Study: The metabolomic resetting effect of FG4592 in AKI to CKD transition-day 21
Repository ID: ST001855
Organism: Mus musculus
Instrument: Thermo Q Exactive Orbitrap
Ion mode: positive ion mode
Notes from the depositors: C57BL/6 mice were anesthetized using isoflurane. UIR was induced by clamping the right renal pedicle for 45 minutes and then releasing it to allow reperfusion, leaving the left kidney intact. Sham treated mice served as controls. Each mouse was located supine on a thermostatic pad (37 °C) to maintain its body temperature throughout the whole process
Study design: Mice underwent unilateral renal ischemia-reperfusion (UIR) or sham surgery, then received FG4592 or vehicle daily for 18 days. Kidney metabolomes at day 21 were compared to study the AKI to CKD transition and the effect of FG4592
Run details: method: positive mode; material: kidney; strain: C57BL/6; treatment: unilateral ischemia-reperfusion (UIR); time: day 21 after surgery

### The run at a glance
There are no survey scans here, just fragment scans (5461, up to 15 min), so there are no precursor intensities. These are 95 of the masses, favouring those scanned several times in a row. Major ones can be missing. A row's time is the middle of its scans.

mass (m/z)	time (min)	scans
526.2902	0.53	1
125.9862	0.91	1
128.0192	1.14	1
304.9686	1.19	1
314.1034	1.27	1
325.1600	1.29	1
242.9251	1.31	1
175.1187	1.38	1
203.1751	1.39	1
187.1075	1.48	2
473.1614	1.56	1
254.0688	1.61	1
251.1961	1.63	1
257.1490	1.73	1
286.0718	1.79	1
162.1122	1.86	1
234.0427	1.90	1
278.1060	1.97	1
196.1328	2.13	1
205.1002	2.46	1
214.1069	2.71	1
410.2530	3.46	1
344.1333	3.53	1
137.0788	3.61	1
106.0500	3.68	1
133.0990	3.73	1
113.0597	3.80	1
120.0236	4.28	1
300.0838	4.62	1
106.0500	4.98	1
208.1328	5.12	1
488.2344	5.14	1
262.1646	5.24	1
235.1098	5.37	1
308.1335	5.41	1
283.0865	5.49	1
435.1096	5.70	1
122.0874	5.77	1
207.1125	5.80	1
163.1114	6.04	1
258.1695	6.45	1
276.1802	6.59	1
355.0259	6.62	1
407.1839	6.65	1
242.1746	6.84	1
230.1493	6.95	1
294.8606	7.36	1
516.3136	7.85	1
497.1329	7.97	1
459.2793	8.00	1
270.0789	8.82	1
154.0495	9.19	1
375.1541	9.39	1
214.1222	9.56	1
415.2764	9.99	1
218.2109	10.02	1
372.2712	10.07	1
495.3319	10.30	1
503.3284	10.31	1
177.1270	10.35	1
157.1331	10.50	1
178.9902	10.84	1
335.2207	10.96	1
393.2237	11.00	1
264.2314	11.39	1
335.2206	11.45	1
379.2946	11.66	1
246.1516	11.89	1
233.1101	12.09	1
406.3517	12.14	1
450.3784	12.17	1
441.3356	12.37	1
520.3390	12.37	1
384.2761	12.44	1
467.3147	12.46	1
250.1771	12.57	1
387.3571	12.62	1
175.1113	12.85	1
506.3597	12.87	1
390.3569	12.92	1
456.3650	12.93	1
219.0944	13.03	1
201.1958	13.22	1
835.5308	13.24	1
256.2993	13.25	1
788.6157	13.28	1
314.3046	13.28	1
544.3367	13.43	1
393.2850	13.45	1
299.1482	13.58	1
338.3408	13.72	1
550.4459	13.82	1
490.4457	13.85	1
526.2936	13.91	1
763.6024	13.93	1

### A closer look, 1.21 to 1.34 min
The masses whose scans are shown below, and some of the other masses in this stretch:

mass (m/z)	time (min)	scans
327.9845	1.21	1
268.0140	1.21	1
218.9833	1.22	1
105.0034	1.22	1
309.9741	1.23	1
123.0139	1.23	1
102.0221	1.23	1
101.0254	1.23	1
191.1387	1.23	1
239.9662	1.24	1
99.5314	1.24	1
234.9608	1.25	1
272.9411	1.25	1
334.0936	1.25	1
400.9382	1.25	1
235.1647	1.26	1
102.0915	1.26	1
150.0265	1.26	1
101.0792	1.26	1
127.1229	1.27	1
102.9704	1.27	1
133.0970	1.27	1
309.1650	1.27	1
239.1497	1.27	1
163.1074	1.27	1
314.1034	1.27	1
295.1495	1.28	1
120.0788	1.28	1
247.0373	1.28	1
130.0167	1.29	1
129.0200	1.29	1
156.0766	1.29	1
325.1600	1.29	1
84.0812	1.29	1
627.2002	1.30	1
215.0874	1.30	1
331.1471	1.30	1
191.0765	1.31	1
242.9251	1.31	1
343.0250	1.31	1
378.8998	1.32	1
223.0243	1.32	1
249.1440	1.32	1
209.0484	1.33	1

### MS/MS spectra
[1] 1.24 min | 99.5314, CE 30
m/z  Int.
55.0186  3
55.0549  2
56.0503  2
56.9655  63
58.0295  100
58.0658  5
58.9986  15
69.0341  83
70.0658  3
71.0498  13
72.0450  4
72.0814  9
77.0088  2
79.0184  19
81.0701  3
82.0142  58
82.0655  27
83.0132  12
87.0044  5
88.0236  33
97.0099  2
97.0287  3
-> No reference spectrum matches. Formula: undetermined. The spectrum may be mixed.

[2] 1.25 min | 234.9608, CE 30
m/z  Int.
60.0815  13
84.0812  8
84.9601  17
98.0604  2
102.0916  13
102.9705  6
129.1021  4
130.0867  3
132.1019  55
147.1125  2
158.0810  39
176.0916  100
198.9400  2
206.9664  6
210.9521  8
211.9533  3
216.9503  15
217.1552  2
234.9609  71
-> Reads as inorganic or metal-containing ion. This scan alone may not settle the call. (p = 0.78) The spectrum may be mixed.

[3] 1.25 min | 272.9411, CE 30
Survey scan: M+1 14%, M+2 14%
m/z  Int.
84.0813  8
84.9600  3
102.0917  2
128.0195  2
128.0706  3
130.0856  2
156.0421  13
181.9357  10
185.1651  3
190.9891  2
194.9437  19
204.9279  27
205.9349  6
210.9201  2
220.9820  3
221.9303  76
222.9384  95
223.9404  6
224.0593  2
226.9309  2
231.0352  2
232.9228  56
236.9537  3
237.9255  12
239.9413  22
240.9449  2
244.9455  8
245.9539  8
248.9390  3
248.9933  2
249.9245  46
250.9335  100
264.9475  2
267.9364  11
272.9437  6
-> Reads as inorganic or metal-containing ion. (p = 0.80)

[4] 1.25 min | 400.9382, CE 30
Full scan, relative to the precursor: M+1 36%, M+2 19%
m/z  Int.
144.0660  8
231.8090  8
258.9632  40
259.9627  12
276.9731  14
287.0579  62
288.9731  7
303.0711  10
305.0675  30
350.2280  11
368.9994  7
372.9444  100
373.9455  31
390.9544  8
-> Reads as inorganic or metal-containing ion. This scan alone may not settle the call. (p = 0.78)

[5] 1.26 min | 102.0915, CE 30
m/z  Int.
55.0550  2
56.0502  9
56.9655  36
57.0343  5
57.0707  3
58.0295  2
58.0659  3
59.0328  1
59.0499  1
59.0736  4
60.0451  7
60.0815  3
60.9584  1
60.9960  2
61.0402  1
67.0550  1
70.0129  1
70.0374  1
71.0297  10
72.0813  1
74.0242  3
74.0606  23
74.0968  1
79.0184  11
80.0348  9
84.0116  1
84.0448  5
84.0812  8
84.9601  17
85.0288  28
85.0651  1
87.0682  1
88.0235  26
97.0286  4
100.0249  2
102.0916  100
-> Composition C5H12NO+; not identified further. The spectrum may be mixed.

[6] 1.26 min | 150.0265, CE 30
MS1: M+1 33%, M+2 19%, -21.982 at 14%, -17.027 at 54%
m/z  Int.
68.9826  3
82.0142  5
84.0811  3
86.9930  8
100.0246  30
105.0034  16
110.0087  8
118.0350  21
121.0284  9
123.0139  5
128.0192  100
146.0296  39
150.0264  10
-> Tentative composition C8H5O3+. The selected precursor is its M+1 isotope peak.

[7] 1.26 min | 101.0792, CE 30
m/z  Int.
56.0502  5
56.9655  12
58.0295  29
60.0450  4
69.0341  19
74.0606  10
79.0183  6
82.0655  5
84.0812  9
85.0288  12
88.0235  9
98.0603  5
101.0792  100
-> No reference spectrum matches. Formula: undetermined. The spectrum may be mixed.

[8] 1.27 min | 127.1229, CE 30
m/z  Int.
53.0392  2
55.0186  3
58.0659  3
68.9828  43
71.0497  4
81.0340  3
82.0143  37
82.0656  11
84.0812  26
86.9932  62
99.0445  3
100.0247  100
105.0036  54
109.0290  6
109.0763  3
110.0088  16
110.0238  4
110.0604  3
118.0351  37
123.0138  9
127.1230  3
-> Tentative composition C7H15N2+. The call may need more than this one scan. Some main peaks are unassigned, so the spectrum may be mixed. The spectrum may be mixed.

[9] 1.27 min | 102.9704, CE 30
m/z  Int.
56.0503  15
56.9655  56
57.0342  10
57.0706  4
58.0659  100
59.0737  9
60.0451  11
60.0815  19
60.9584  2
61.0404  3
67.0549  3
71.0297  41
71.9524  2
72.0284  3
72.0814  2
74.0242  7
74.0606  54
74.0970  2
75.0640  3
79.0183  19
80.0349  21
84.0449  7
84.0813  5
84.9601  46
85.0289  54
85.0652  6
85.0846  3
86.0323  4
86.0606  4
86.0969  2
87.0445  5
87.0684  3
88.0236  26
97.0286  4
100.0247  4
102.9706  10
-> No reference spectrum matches. Formula: undetermined. Precursor loses H2O to 84.9601, CH2O2 to 56.9655. The spectrum may be mixed.

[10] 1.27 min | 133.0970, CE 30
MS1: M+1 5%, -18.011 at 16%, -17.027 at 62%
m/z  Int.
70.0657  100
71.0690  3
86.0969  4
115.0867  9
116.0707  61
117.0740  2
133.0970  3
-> [M+H]+ of C5H12N2O2, probably Ornithine, NCCCC(N)C(=O)O. (p = 0.83). Likely class: Carboxylic acids and derivatives.
Annotated peaks:
- 133.0970 = precursor
- 116.0707 = C5H10NO2+ loss of NH3
- 115.0867 = C5H11N2O+ loss of H2O
- 70.0657 = C4H8N+ loss of CH5NO2
Ranked candidates for C5H12N2O2 [M+H]+:
- Ornithine, NCCCC(N)C(=O)O 83%
- none of these 17%

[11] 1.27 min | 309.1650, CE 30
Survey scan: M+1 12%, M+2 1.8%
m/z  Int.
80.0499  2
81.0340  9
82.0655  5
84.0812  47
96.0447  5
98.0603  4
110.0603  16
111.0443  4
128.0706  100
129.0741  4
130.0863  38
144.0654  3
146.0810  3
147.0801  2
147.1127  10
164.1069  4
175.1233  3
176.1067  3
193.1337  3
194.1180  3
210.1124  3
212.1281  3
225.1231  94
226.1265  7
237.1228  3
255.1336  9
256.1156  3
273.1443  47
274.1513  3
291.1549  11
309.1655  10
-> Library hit: fructosyl-lysine; C12H24N2O7; [M+H]+; NC(CCCCNCC(=O)C(O)C(O)C(O)CO)C(=O)O. Class: Carboxylic acids and derivatives.
Annotated peaks:
- 309.1655 = precursor
- 291.1549 = C12H23N2O6+ loss of H2O
- 273.1443 = C12H21N2O5+ loss of 2 H2O
- 255.1336 = C12H19N2O4+ loss of 3 H2O
- 225.1231 = C11H17N2O3+
- 212.1281 = C11H18NO3+
- 194.1180 = C11H16NO2+
- 193.1337 = C11H17N2O+
- 176.1067 = C11H14NO+
- 175.1233 = C11H15N2+
- 164.1069 = C10H14NO+
- 147.1127 = C6H15N2O2+ (*NCCCCC(N)C(=O)O)
- 147.0801 = C10H11O+
- 146.0810 = C6H12NO3+
- 144.0654 = C6H10NO3+
- 130.0863 = C6H12NO2+ (*CCCCC(N)C(=O)O)
- 128.0706 = C6H10NO2+
- 111.0443 = C6H7O2+
- 110.0603 = C6H8NO+
- 98.0603 = C5H8NO+
- 96.0447 = C5H6NO+
- 84.0812 = C5H10N+
- 82.0655 = C5H8N+
- 81.0340 = C5H5O+
- 80.0499 = C5H6N+

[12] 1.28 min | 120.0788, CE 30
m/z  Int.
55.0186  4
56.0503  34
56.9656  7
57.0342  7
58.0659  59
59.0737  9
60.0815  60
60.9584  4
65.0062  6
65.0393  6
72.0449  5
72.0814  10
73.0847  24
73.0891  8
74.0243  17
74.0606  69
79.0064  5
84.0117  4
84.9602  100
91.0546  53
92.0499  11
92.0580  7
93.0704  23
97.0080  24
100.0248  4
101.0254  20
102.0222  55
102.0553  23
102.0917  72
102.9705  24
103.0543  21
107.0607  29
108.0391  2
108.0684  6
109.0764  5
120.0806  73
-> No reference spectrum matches. Formula: undetermined. By mass alone: 74.0606 C3H8NO+, 74.0243 C2H4NO2+, 72.0814 C4H10N+. The spectrum may be mixed.

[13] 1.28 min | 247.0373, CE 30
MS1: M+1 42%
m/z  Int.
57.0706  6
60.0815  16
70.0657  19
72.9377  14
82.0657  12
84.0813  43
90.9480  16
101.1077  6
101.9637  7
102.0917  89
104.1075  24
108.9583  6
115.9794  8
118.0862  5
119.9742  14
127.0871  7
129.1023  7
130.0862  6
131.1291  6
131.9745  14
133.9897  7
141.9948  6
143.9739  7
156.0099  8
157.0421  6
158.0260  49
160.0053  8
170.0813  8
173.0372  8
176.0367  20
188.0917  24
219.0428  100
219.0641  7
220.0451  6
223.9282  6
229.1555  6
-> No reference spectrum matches. Formula: undetermined. Precursor loses CO to 219.0428. By mass alone: 127.0871 C6H11N2O+, 84.0813 C5H10N+, 82.0657 C5H8N+, 70.0657 C4H8N+. Possible markers: 84.0813 (lysine or pipecolate immonium), 70.0657 (proline immonium).

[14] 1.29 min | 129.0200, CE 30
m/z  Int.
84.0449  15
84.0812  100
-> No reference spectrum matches. Formula: undetermined. The spectrum may be mixed.

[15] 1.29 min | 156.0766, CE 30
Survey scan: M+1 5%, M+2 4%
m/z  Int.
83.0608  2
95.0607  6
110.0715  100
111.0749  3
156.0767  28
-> Best structure, with high confidence: histidine, NC(Cc1c[nH]cn1)C(=O)O (C6H9N3O2, [M+H]+). (p = 0.91). Likely class: Carboxylic acids and derivatives.
Annotated peaks:
- 156.0767 = precursor
- 110.0715 = C5H8N3+ histidine immonium
- 95.0607 = C5H7N2+ loss of CH3NO2
Ranked candidates for C6H9N3O2 [M+H]+:
- histidine, NC(Cc1c[nH]cn1)C(=O)O 91%
- none of these 9%

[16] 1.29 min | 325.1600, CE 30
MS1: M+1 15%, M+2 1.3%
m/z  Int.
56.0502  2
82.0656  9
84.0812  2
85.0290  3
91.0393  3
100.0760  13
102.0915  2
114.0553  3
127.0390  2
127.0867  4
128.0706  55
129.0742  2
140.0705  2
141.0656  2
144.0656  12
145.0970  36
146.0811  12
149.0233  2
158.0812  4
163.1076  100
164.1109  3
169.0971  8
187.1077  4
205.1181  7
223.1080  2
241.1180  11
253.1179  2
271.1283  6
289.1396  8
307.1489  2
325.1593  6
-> Likely 5-(beta-galactosyloxy)-lysine, NCC(CCC(N)C(=O)O)OC1OC(CO)C(O)C(O)C1O or a close isomer (C12H24N2O8, [M+H]+). (p = 0.72). Likely class: Fatty Acyls.
Annotated peaks:
- 325.1593 = precursor
- 289.1396 = C12H21N2O6+ loss of 2 H2O
- 241.1180 = C11H17N2O4+
- 205.1181 = C8H17N2O4+
- 187.1077 = C8H15N2O3+
- 169.0971 = C8H13N2O2+
- 163.1076 = C6H15N2O3+
- 146.0811 = C6H12NO3+
- 145.0970 = C6H13N2O2+
- 144.0656 = C6H10NO3+
- 128.0706 = C6H10NO2+
- 100.0760 = C5H10NO+
- 82.0656 = C5H8N+

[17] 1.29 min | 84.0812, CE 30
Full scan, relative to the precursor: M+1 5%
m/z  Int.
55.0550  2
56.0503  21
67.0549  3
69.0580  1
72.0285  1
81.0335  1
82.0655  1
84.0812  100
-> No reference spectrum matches. Formula: undetermined. Precursor loses NH3 to 67.0549, C2H4 to 56.0503.

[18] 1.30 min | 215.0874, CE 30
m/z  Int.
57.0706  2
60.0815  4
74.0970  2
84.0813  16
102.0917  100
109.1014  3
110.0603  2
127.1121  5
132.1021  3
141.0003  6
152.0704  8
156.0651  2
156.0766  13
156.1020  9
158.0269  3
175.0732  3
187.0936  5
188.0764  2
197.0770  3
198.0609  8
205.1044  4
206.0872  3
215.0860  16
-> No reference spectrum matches. Candidate ion formulas, none certain: C5H15N2O7+ 0.27. The spectrum may be mixed.

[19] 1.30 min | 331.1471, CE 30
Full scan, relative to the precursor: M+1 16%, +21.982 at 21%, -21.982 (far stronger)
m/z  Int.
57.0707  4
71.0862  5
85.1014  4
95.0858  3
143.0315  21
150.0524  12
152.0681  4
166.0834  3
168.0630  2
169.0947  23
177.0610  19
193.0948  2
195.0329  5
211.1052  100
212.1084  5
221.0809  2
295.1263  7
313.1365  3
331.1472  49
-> Appears at about the same time as scan 11, and the two masses fit one molecule, C12H24N2O7, as [M+H]+ there and [M+Na]+ here. That would make the ion C12H24N2NaO7+.
Annotated peaks:
- 331.1472 = precursor
- 211.1052 = C8H16N2NaO3+
- 169.0947 = C6H14N2NaO2+
- 150.0524 = C6H9NNaO2+
- 143.0315 = C4H8NaO4+
- 71.0862 = C5H11+
- 57.0707 = C4H9+
Ranked candidates for C12H24N2O7 [M+Na]+:
- NC(CCCCNC(C=O)C(O)C(O)C(O)CO)C(=O)O 16%
- NC(CCCCNC1OC(CO)C(O)C(O)C1O)C(=O)O 8%
- NCCCCC(NC(C=O)C(O)C(O)C(O)CO)C(=O)O (in silico) 5%
- Glucoselysine, NC(CCCCNC1C(O)OC(CO)C(O)C1O)C(=O)O 3%
- none of these 68%

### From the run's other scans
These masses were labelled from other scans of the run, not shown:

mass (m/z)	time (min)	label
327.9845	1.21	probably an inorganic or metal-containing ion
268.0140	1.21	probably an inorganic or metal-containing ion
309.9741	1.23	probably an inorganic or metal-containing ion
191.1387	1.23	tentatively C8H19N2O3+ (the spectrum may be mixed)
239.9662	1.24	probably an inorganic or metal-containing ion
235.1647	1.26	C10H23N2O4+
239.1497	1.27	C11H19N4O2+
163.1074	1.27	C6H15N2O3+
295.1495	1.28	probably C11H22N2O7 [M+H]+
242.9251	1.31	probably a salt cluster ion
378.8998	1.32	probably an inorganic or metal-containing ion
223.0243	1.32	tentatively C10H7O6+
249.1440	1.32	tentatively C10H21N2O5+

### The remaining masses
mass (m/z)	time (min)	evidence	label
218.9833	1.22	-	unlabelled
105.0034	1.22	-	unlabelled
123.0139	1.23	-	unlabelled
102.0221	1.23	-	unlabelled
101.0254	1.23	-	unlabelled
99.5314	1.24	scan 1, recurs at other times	unlabelled (perhaps background, or a peak's tail)
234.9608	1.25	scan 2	probably an inorganic or metal-containing ion
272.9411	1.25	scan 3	probably an inorganic or metal-containing ion
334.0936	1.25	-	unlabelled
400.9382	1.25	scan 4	probably an inorganic or metal-containing ion
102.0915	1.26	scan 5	probably C5H12NO+ (the spectrum may be mixed)
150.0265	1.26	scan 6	perhaps an isotope peak of C8H5O3+
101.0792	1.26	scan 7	unlabelled
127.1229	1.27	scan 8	tentatively C7H15N2+ (the spectrum may be mixed)
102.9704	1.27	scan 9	unlabelled
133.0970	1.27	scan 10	likely Ornithine, C5H12N2O2 [M+H]+
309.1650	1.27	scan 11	putatively fructosyl-lysine, C12H24N2O7 [M+H]+
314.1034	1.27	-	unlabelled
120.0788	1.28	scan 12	unlabelled
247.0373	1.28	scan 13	unlabelled
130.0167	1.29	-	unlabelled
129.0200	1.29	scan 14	unlabelled
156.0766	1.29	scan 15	histidine, C6H9N3O2 [M+H]+
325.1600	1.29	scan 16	likely 5-(beta-galactosyloxy)-lysine or an isomer, C12H24N2O8 [M+H]+
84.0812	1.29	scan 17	unlabelled
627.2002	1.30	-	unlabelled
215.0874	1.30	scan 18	unlabelled
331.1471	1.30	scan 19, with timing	probably [M+Na]+ of the molecule that gives 309.1650 (putatively fructosyl-lysine)
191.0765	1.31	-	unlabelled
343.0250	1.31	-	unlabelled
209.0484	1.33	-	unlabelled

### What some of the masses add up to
- At 1.27 min, 2 masses probably come from one molecule, putatively fructosyl-lysine (C12H24N2O7): 309.1650 [M+H]+ and 331.1471 [M+Na]+.